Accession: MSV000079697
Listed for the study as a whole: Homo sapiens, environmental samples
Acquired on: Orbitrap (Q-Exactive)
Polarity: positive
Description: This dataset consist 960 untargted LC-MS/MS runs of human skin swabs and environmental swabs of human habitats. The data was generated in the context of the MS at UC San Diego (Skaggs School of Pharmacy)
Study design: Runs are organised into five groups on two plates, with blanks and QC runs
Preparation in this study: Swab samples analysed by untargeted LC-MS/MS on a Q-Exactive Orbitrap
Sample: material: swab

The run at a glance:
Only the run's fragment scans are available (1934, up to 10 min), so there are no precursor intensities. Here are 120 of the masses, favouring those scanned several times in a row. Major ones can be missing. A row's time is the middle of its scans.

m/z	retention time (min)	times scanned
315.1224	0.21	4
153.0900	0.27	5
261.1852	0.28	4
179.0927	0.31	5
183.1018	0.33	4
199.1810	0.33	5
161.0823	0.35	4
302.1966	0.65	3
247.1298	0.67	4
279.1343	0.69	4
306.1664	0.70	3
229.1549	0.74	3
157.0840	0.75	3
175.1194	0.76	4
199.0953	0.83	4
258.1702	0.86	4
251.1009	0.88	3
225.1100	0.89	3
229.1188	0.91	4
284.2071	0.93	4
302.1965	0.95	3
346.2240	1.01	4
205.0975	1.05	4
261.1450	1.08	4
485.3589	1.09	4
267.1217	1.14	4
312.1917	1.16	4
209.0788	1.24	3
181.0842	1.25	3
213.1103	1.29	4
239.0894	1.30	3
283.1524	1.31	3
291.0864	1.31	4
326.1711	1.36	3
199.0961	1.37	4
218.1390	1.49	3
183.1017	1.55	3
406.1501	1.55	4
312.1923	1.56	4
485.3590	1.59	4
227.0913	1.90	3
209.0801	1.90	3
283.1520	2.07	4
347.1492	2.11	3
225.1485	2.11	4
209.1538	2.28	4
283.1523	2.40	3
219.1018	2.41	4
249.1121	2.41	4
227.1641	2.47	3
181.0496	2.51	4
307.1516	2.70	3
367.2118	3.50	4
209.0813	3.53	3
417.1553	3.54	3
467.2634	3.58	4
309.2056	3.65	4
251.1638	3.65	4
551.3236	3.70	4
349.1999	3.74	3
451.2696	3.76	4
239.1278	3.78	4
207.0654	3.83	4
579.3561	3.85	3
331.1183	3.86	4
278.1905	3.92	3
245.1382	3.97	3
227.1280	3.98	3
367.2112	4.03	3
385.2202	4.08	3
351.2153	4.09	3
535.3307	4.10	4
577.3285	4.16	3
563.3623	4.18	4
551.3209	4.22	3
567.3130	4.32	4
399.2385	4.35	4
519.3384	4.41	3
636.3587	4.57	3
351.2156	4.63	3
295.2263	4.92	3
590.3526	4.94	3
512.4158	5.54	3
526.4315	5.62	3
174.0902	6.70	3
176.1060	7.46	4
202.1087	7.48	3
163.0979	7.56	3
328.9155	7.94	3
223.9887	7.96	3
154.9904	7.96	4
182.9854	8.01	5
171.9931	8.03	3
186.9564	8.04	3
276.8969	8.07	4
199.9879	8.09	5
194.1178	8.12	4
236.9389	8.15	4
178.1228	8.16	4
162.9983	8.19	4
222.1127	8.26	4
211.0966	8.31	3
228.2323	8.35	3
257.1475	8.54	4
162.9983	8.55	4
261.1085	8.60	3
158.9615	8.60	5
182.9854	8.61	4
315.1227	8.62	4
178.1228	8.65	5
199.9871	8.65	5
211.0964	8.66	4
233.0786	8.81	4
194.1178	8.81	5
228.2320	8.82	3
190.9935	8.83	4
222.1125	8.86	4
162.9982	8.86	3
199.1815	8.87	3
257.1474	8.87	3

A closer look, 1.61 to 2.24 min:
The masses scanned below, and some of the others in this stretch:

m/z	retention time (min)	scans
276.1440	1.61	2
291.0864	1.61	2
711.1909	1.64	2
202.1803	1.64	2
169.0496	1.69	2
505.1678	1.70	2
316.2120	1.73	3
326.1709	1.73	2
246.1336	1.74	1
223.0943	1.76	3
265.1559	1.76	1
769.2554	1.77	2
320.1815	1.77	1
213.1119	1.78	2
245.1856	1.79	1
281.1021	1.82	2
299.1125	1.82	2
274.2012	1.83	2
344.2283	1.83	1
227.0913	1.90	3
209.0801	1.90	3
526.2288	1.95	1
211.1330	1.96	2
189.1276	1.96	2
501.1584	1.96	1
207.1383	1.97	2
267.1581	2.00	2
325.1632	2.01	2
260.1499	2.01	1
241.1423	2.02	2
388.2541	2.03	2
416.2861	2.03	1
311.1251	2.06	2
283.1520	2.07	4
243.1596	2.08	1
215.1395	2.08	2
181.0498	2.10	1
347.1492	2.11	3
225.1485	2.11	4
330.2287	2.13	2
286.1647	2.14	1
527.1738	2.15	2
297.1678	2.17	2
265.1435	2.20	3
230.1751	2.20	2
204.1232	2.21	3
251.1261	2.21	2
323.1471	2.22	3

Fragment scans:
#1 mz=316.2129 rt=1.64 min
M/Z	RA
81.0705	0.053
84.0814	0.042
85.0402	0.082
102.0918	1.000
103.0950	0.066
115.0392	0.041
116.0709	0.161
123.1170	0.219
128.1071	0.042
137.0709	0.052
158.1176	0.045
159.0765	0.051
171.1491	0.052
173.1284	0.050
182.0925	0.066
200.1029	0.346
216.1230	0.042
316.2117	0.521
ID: Ion C16H30NO5+, likely [M+H]+ of C16H29NO5; structure open.
Peak assignments:
  316.2117 precursor
  216.1230 C10H18NO4+
  158.1176 C8H16NO2+
  128.1071 C7H14NO+
  123.1170 C9H15+
  116.0709 C5H10NO2+
  115.0392 C5H7O3+
  102.0918 C5H12NO+
  84.0814 C5H10N+
  81.0705 C6H9+
Ranked candidates for C16H29NO5 [M+H]+:
  0.13 COC(=O)CCC(=O)OCCN1C(C)(C)CC(O)CC1(C)C
  0.87 none of these

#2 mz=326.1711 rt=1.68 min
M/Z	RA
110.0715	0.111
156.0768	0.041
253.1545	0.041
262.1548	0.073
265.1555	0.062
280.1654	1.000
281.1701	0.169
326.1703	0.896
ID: Ion C15H24N3O5+, likely [M+H]+ of C15H23N3O5; structure open. Likely class: Carboxylic acids and derivatives.
Peak assignments:
  326.1703 precursor
  280.1654 C14H22N3O3+
  265.1555 C14H21N2O3+
  262.1548 C14H20N3O2+
  253.1545 C13H21N2O3+
  156.0768 C6H10N3O2+
  110.0715 C5H8N3+
Ranked candidates for C15H23N3O5 [M+H]+:
  0.20 O=C(O)CCCCCCCC(=O)NC(Cc1cnc[nH]1)C(=O)O (in silico)
  0.80 none of these

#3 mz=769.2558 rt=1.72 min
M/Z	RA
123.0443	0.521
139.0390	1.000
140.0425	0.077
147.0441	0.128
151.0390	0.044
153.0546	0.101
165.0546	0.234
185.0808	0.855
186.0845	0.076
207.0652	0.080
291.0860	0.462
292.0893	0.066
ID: Best ion formula, uncertain: C35H45O19+.
Peak assignments:
  291.0860 C15H15O6+
  207.0652 C11H11O4+
  185.0808 C9H13O4+
  165.0546 C9H9O3+
  153.0546 C8H9O3+
  151.0390 C8H7O3+
  147.0441 C9H7O2+
  139.0390 C7H7O3+
  123.0443 C7H7O2+

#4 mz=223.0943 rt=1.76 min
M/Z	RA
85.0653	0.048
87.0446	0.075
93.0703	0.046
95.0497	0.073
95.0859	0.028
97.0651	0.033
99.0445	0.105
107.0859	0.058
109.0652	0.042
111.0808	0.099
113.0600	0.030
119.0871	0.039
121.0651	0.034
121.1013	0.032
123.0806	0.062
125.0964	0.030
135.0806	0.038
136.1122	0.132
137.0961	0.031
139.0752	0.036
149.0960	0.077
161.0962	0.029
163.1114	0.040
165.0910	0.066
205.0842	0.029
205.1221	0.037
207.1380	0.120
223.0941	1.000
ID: Best ion formula, uncertain: C10H16NaO4+.
Peak assignments:
  223.0941 precursor
  205.0842 C10H14NaO3+
  165.0910 C10H13O2+
  149.0960 C10H13O+
  139.0752 C8H11O2+
  137.0961 C9H13O+
  121.0651 C8H9O+
  113.0600 C6H9O2+
  111.0808 C7H11O+
  109.0652 C7H9O+
  107.0859 C8H11+
  99.0445 C5H7O2+
  97.0651 C6H9O+
  95.0859 C7H11+
  95.0497 C6H7O+
  93.0703 C7H9+
  87.0446 C4H7O2+
  85.0653 C5H9O+

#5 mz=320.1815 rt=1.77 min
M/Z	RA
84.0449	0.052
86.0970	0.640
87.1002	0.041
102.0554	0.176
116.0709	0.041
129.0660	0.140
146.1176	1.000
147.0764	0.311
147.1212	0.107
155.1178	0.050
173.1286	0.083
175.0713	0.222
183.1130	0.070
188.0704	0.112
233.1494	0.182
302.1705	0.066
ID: Ion C13H26N3O6+, likely [M+H]+ of C13H25N3O6; structure open. Likely class: Polypeptides.
Peak assignments:
  302.1705 C13H24N3O5+
  233.1494 C10H21N2O4+
  188.0704 C11H10NO2+
  183.1130 C9H15N2O2+
  175.0713 C6H11N2O4+
  173.1286 C8H17N2O2+
  155.1178 C8H15N2O+
  147.0764 C5H11N2O3+
  146.1176 C7H16NO2+
  129.0660 C5H9N2O2+
  116.0709 C5H10NO2+
  102.0554 C4H8NO2+
  86.0970 C5H12N+
  84.0449 C4H6NO+
Ranked candidates for C13H25N3O6 [M+H]+:
  0.19 COC(=O)C(CC(C)C)NC(=O)C(CO)NC(=O)C(N)CO (in silico)
  0.03 CCC(C)C(NC(=O)C(CO)NC(=O)C(N)CO)C(=O)OC (in silico)
  0.78 none of these

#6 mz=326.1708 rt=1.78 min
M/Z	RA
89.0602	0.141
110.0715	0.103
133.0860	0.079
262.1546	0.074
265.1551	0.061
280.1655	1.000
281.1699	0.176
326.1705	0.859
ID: Ion C15H24N3O5+, likely [M+H]+ of C15H23N3O5; structure open. Likely class: Carboxylic acids and derivatives.
Peak assignments:
  326.1705 precursor
  280.1655 C14H22N3O3+
  265.1551 C14H21N2O3+
  262.1546 C14H20N3O2+
  133.0860 C6H13O3+
  110.0715 C5H8N3+
  89.0602 C4H9O2+
Ranked candidates for C15H23N3O5 [M+H]+:
  0.20 O=C(O)CCCCCCCC(=O)NC(Cc1cnc[nH]1)C(=O)O (in silico)
  0.80 none of these

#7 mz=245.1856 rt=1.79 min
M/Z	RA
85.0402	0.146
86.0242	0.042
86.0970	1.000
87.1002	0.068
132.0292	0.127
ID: C12H24N2O3, [M+H]+: Leucylleucine or an isomer (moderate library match). CC(C)CC(N)C(=O)NC(CC(C)C)C(=O)O The isomer H-Leu-Ile-OH (CCC(C)C(NC(=O)C(N)CC(C)C)C(=O)O) fits about as well. Compound class: Organic acids and derivatives / Carboxylic acids and derivatives.
Peak assignments:
  86.0970 C5H12N+
  85.0402 C3H5N2O+

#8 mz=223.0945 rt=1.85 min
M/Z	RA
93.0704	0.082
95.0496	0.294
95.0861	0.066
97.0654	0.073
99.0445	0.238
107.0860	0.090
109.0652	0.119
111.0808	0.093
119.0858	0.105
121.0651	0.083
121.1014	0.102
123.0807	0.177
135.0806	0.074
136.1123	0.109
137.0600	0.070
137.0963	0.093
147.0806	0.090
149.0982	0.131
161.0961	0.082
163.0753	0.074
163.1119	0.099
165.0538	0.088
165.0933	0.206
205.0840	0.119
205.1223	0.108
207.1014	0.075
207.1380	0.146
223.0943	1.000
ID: Ion C10H16NaO4+, likely [M+Na]+ of C10H16O4; structure open. A better scan would help confirm this.
Peak assignments:
  223.0943 precursor
  205.0840 C10H14NaO3+
  163.0753 C10H11O2+
  147.0806 C10H11O+
  137.0963 C9H13O+
  137.0600 C8H9O2+
  121.0651 C8H9O+
  119.0858 C9H11+
  111.0808 C7H11O+
  109.0652 C7H9O+
  107.0860 C8H11+
  99.0445 C5H7O2+
  97.0654 C6H9O+
  95.0861 C7H11+
  95.0496 C6H7O+
  93.0704 C7H9+

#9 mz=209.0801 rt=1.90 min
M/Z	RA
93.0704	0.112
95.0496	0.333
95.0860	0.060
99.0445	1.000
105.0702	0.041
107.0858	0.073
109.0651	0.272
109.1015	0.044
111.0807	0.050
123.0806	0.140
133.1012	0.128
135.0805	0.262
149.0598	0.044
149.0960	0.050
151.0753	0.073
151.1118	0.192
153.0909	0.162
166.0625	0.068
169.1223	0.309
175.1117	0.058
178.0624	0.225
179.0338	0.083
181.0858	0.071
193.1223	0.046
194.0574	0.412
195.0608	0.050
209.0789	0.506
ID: Candidate ion formulas, none certain: C11H13O4+ 0.52. Under C11H13O4+: assigned product ions: 181.0858 C10H13O3+, 179.0338 C9H7O4+, 153.0909 C9H13O2+, 151.0753 C9H11O2+, 149.0598 C9H9O2+, 111.0807 C7H11O+, 109.1015 C8H13+, 109.0651 C7H9O+, 107.0858 C8H11+, 105.0702 C8H9+, 99.0445 C5H7O2+, 95.0860 C7H11+, 95.0496 C6H7O+, 93.0704 C7H9+.

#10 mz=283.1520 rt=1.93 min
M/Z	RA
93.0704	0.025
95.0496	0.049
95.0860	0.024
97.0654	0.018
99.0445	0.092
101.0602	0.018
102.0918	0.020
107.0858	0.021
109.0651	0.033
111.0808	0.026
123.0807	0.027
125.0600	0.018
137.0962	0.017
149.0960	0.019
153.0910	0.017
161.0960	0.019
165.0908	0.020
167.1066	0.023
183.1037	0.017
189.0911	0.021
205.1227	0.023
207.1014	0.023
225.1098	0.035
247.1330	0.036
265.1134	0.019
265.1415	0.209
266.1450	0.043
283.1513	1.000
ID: Ion C13H24NaO5+, likely [M+Na]+ of C13H24O5; structure open. A better scan would help confirm this.
Peak assignments:
  283.1513 precursor
  265.1415 C13H22NaO4+
  225.1098 C10H18NaO4+
  205.1227 C13H17O2+
  167.1066 C10H15O2+
  165.0908 C10H13O2+
  161.0960 C11H13O+
  153.0910 C9H13O2+
  149.0960 C10H13O+
  137.0962 C9H13O+
  125.0600 C7H9O2+
  111.0808 C7H11O+
  109.0651 C7H9O+
  107.0858 C8H11+
  101.0602 C5H9O2+
  99.0445 C5H7O2+
  97.0654 C6H9O+
  95.0860 C7H11+
  95.0496 C6H7O+
  93.0704 C7H9+

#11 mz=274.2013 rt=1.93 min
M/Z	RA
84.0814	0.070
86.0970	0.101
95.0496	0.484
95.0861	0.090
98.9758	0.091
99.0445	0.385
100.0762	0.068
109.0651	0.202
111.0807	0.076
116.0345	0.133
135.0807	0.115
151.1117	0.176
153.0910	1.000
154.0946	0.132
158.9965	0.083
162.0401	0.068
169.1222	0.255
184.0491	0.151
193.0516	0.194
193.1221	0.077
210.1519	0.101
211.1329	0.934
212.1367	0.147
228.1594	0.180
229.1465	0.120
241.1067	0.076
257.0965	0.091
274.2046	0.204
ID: Ion C14H28NO4+, likely [M+NH4]+ of C14H24O4; structure open.
Peak assignments:
  274.2046 precursor
  228.1594 C12H22NO3+
  211.1329 C12H19O3+
  193.1221 C12H17O2+
  169.1222 C10H17O2+
  111.0807 C7H11O+
  109.0651 C7H9O+
  99.0445 C5H7O2+
  95.0861 C7H11+
  95.0496 C6H7O+

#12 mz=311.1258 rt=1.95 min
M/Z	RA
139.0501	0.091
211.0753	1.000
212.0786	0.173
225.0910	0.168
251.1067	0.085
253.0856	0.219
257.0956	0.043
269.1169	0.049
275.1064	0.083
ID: Fragments with one fitting formula: 139.0501 C6H7N2O2+. Candidate ion formulas, none certain: C11H23N2O6S+ 0.21.

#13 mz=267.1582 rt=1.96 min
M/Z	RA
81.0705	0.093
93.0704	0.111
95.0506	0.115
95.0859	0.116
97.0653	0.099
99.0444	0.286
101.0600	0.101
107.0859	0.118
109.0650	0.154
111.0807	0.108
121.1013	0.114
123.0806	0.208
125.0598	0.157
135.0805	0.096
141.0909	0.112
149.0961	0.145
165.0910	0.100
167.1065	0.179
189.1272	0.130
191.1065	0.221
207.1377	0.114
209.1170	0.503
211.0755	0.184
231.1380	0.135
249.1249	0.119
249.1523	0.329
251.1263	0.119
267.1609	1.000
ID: Mass differences fit 2 H2O to 231.1380, C2H4O2 to 207.1377. Fragments with one fitting formula: 125.0598 C7H9O2+, 111.0807 C7H11O+, 109.0650 C7H9O+, 107.0859 C8H11+, 101.0600 C5H9O2+, 99.0444 C5H7O2+, 97.0653 C6H9O+, 95.0859 C7H11+, 93.0704 C7H9+, 81.0705 C6H9+.

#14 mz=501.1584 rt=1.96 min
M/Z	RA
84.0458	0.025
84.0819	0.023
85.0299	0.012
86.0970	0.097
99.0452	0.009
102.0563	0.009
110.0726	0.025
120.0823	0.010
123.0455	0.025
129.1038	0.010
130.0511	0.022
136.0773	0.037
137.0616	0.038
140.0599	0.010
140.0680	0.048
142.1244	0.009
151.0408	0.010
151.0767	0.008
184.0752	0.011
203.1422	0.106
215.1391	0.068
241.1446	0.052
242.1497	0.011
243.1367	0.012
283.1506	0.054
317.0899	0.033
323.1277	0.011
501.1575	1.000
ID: Fragments with one fitting formula: 86.0970 C5H12N+.

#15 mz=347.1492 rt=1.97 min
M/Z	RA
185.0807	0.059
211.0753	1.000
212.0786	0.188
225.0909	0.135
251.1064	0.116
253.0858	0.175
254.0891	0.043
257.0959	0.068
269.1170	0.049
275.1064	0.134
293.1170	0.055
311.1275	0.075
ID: Tentatively Oc1ccc2cc1-c1cc(ccc1O)CC(O)C(O)CC(O)C(O)C2 or a related isomer (C19H22O6, [M+H]+).
Peak assignments:
  311.1275 C19H19O4+
  293.1170 C19H17O3+
  275.1064 C19H15O2+
  269.1170 C17H17O3+
  257.0959 C19H13O+
  253.0858 C16H13O3+
  251.1064 C17H15O2+
  225.0909 C15H13O2+
  211.0753 C14H11O2+
  185.0807 C9H13O4+
Ranked candidates for C19H22O6 [M+H]+:
  0.35 Oc1ccc2cc1-c1cc(ccc1O)CC(O)C(O)CC(O)C(O)C2
  0.11 Oc1ccc2cc1-c1cc(ccc1O)CC(O)C(O)C(O)CC(O)C2
  0.54 none of these

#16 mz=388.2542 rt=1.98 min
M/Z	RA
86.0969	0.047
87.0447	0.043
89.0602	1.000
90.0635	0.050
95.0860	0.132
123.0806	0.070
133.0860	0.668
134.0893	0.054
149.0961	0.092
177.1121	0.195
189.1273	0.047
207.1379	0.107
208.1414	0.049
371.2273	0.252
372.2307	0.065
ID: [M+NH4]+ of C16H34O9, probably Octaethylene glycol, OCCOCCOCCOCCOCCOCCOCCOCCO. Likely class: Organooxygen compounds.
Peak assignments:
  371.2273 C16H35O9+
  207.1379 C13H19O2+
  189.1273 C13H17O+
  177.1121 C8H17O4+ (piece *CCOCCOCCOCCO)
  149.0961 C10H13O+
  133.0860 C6H13O3+ (piece *CCOCCOCCO)
  95.0860 C7H11+
  89.0602 C4H9O2+ (piece *CCOCCO)
  87.0447 C4H7O2+
Ranked candidates for C16H34O9 [M+NH4]+:
  0.89 Octaethylene glycol, OCCOCCOCCOCCOCCOCCOCCOCCO
  0.11 none of these

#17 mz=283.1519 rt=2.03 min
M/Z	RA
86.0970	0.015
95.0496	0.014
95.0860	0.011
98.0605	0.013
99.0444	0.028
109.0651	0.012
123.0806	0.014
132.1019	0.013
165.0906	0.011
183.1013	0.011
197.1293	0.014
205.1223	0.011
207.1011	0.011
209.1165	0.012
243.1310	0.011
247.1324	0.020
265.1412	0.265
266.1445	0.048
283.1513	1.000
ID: Ion C13H24NaO5+, likely [M+Na]+ of C13H24O5; structure open.
Peak assignments:
  283.1513 precursor
  265.1412 C13H22NaO4+
  209.1165 C12H17O3+
  205.1223 C13H17O2+
  183.1013 C10H15O3+
  165.0906 C10H13O2+
  109.0651 C7H9O+
  99.0444 C5H7O2+
  95.0860 C7H11+
  95.0496 C6H7O+

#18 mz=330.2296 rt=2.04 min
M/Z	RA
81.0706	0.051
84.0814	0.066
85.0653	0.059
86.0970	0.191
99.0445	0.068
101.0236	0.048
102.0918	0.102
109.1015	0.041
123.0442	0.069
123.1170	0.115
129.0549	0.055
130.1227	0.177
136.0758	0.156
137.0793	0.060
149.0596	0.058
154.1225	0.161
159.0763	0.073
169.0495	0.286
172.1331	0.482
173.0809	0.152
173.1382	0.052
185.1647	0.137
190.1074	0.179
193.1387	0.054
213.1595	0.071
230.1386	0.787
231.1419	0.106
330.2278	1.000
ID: Best ion formula, uncertain: C17H32NO5+. A better scan would help confirm this.
Peak assignments:
  330.2278 precursor
  230.1386 C11H20NO4+
  190.1074 C8H16NO4+
  173.0809 C8H13O4+
  172.1331 C9H18NO2+
  169.0495 C8H9O4+
  154.1225 C9H16NO+
  149.0596 C9H9O2+
  136.0758 C8H10NO+
  130.1227 C7H16NO+
  129.0549 C6H9O3+
  123.1170 C9H15+
  123.0442 C7H7O2+
  109.1015 C8H13+
  102.0918 C5H12NO+
  101.0236 C4H5O3+
  99.0445 C5H7O2+
  86.0970 C5H12N+
  85.0653 C5H9O+
  84.0814 C5H10N+
  81.0706 C6H9+
Ranked candidates for C17H31NO5 [M+H]+:
  0.08 CCOC(=O)CCC(=O)OCCN1C(C)(C)CC(O)CC1(C)C (in silico)
  0.05 CCOC(=O)CCC(=O)OC(C)N1C(C)(C)CC(O)CC1(C)C
  0.87 none of these

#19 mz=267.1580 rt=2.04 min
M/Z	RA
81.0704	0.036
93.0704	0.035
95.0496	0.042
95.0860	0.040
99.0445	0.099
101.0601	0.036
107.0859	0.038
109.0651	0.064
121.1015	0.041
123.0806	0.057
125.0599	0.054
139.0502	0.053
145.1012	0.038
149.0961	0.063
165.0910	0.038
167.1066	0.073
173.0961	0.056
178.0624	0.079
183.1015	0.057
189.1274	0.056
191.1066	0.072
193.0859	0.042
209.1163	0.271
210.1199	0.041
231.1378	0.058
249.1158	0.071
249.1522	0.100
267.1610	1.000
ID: The ion is C15H23O4+. A better scan would help confirm this.
Peak assignments:
  267.1610 precursor
  231.1378 C15H19O2+
  209.1163 C12H17O3+
  193.0859 C11H13O3+
  191.1066 C12H15O2+
  189.1274 C13H17O+
  183.1015 C10H15O3+
  178.0624 C10H10O3+•
  173.0961 C12H13O+
  167.1066 C10H15O2+
  165.0910 C10H13O2+
  149.0961 C10H13O+
  145.1012 C11H13+
  125.0599 C7H9O2+
  109.0651 C7H9O+
  107.0859 C8H11+
  101.0601 C5H9O2+
  99.0445 C5H7O2+
  95.0860 C7H11+
  95.0496 C6H7O+
  93.0704 C7H9+
  81.0704 C6H9+

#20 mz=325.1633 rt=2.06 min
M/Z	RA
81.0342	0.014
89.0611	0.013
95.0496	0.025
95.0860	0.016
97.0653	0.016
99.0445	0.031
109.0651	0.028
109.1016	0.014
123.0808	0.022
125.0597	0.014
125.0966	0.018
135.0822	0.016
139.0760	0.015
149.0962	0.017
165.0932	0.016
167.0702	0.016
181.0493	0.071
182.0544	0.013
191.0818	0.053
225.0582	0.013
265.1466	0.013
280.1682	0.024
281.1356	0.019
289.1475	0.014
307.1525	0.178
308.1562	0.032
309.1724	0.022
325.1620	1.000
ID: Ion C15H26NaO6+, likely [M+Na]+ of C15H26O6; structure open. A better scan would help confirm this.
Peak assignments:
  325.1620 precursor
  307.1525 C15H24NaO5+
  281.1356 C13H22NaO5+
  167.0702 C9H11O3+
  149.0962 C10H13O+
  139.0760 C8H11O2+
  125.0597 C7H9O2+
  109.1016 C8H13+
  109.0651 C7H9O+
  99.0445 C5H7O2+
  97.0653 C6H9O+
  95.0860 C7H11+
  95.0496 C6H7O+
  81.0342 C5H5O+

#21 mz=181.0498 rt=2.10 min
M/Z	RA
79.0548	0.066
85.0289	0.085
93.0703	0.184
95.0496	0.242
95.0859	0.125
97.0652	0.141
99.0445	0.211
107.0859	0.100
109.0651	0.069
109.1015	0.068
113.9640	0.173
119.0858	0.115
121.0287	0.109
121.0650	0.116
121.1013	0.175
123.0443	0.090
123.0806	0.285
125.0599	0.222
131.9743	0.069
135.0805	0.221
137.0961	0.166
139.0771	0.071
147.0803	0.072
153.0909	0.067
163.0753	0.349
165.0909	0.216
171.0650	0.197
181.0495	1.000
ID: The ion is C9H9O4+.

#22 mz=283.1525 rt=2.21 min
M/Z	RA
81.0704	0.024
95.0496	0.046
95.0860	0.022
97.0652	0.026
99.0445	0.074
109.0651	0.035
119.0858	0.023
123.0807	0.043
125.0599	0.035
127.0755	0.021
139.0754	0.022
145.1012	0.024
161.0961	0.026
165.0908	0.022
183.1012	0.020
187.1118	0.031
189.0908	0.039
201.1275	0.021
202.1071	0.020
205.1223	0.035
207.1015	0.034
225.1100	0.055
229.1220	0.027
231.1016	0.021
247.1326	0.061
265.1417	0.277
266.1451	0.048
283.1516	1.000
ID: Mass differences fit H2O to 265.1417, 2 H2O to 247.1326. Fragments with one fitting formula: 145.1012 C11H13+, 127.0755 C7H11O2+, 125.0599 C7H9O2+, 119.0858 C9H11+, 109.0651 C7H9O+, 99.0445 C5H7O2+, 97.0652 C6H9O+, 95.0860 C7H11+, 95.0496 C6H7O+, 81.0704 C6H9+.

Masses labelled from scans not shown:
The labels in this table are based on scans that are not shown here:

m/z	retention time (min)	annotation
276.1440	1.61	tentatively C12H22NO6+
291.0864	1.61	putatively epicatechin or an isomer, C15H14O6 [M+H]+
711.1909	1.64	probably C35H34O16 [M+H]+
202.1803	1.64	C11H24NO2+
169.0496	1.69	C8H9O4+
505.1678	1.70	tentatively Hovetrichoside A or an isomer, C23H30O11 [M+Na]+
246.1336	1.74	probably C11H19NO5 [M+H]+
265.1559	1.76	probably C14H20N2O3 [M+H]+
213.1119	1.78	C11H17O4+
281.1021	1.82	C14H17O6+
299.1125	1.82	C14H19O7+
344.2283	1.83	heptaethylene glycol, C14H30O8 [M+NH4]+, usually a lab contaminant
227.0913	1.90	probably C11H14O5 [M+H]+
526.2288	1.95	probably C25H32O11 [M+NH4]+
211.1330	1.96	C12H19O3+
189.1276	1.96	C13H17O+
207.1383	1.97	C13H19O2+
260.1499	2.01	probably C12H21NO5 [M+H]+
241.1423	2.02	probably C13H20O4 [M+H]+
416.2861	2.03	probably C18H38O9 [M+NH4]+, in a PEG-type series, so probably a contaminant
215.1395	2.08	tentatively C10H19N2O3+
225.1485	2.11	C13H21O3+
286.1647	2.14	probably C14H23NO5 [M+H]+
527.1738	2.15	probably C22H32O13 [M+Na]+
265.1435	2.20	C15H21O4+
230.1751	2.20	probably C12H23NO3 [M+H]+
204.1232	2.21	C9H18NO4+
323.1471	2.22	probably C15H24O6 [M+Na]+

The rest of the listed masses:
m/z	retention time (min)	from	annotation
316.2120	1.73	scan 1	probably C16H29NO5 [M+H]+
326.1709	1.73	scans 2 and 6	probably C15H23N3O5 [M+H]+
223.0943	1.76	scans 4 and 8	probably C10H16O4 [M+Na]+
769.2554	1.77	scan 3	tentatively C35H45O19+
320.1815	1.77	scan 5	probably C13H25N3O6 [M+H]+
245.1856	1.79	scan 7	tentatively Leucylleucine or an isomer, C12H24N2O3 [M+H]+
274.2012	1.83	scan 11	probably C14H24O4 [M+NH4]+
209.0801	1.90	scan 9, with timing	probably [M+H-H2O]+ of the molecule that gives 227.0913 (C11H14O5)
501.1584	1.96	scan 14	unknown
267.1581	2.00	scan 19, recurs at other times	probably C15H23O4+ (perhaps background, or a peak's tail)
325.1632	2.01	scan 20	probably C15H26O6 [M+Na]+
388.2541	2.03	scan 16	likely Octaethylene glycol, C16H34O9 [M+NH4]+, usually a lab contaminant
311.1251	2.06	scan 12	unknown
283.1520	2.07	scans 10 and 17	probably C13H24O5 [M+Na]+
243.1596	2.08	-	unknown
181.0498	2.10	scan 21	probably C9H9O4+
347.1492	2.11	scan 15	tentatively Oc1ccc2cc1-c1cc(ccc1O)CC(O)C(O)CC(O)C(O)C2 or an isomer, C19H22O6 [M+H]+
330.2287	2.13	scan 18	tentatively C17H32NO5+
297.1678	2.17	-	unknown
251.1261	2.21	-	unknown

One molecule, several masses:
- At 1.90 min, 2 masses probably come from one molecule, C11H14O5: 227.0913 [M+H]+ and 209.0801 [M+H-H2O]+.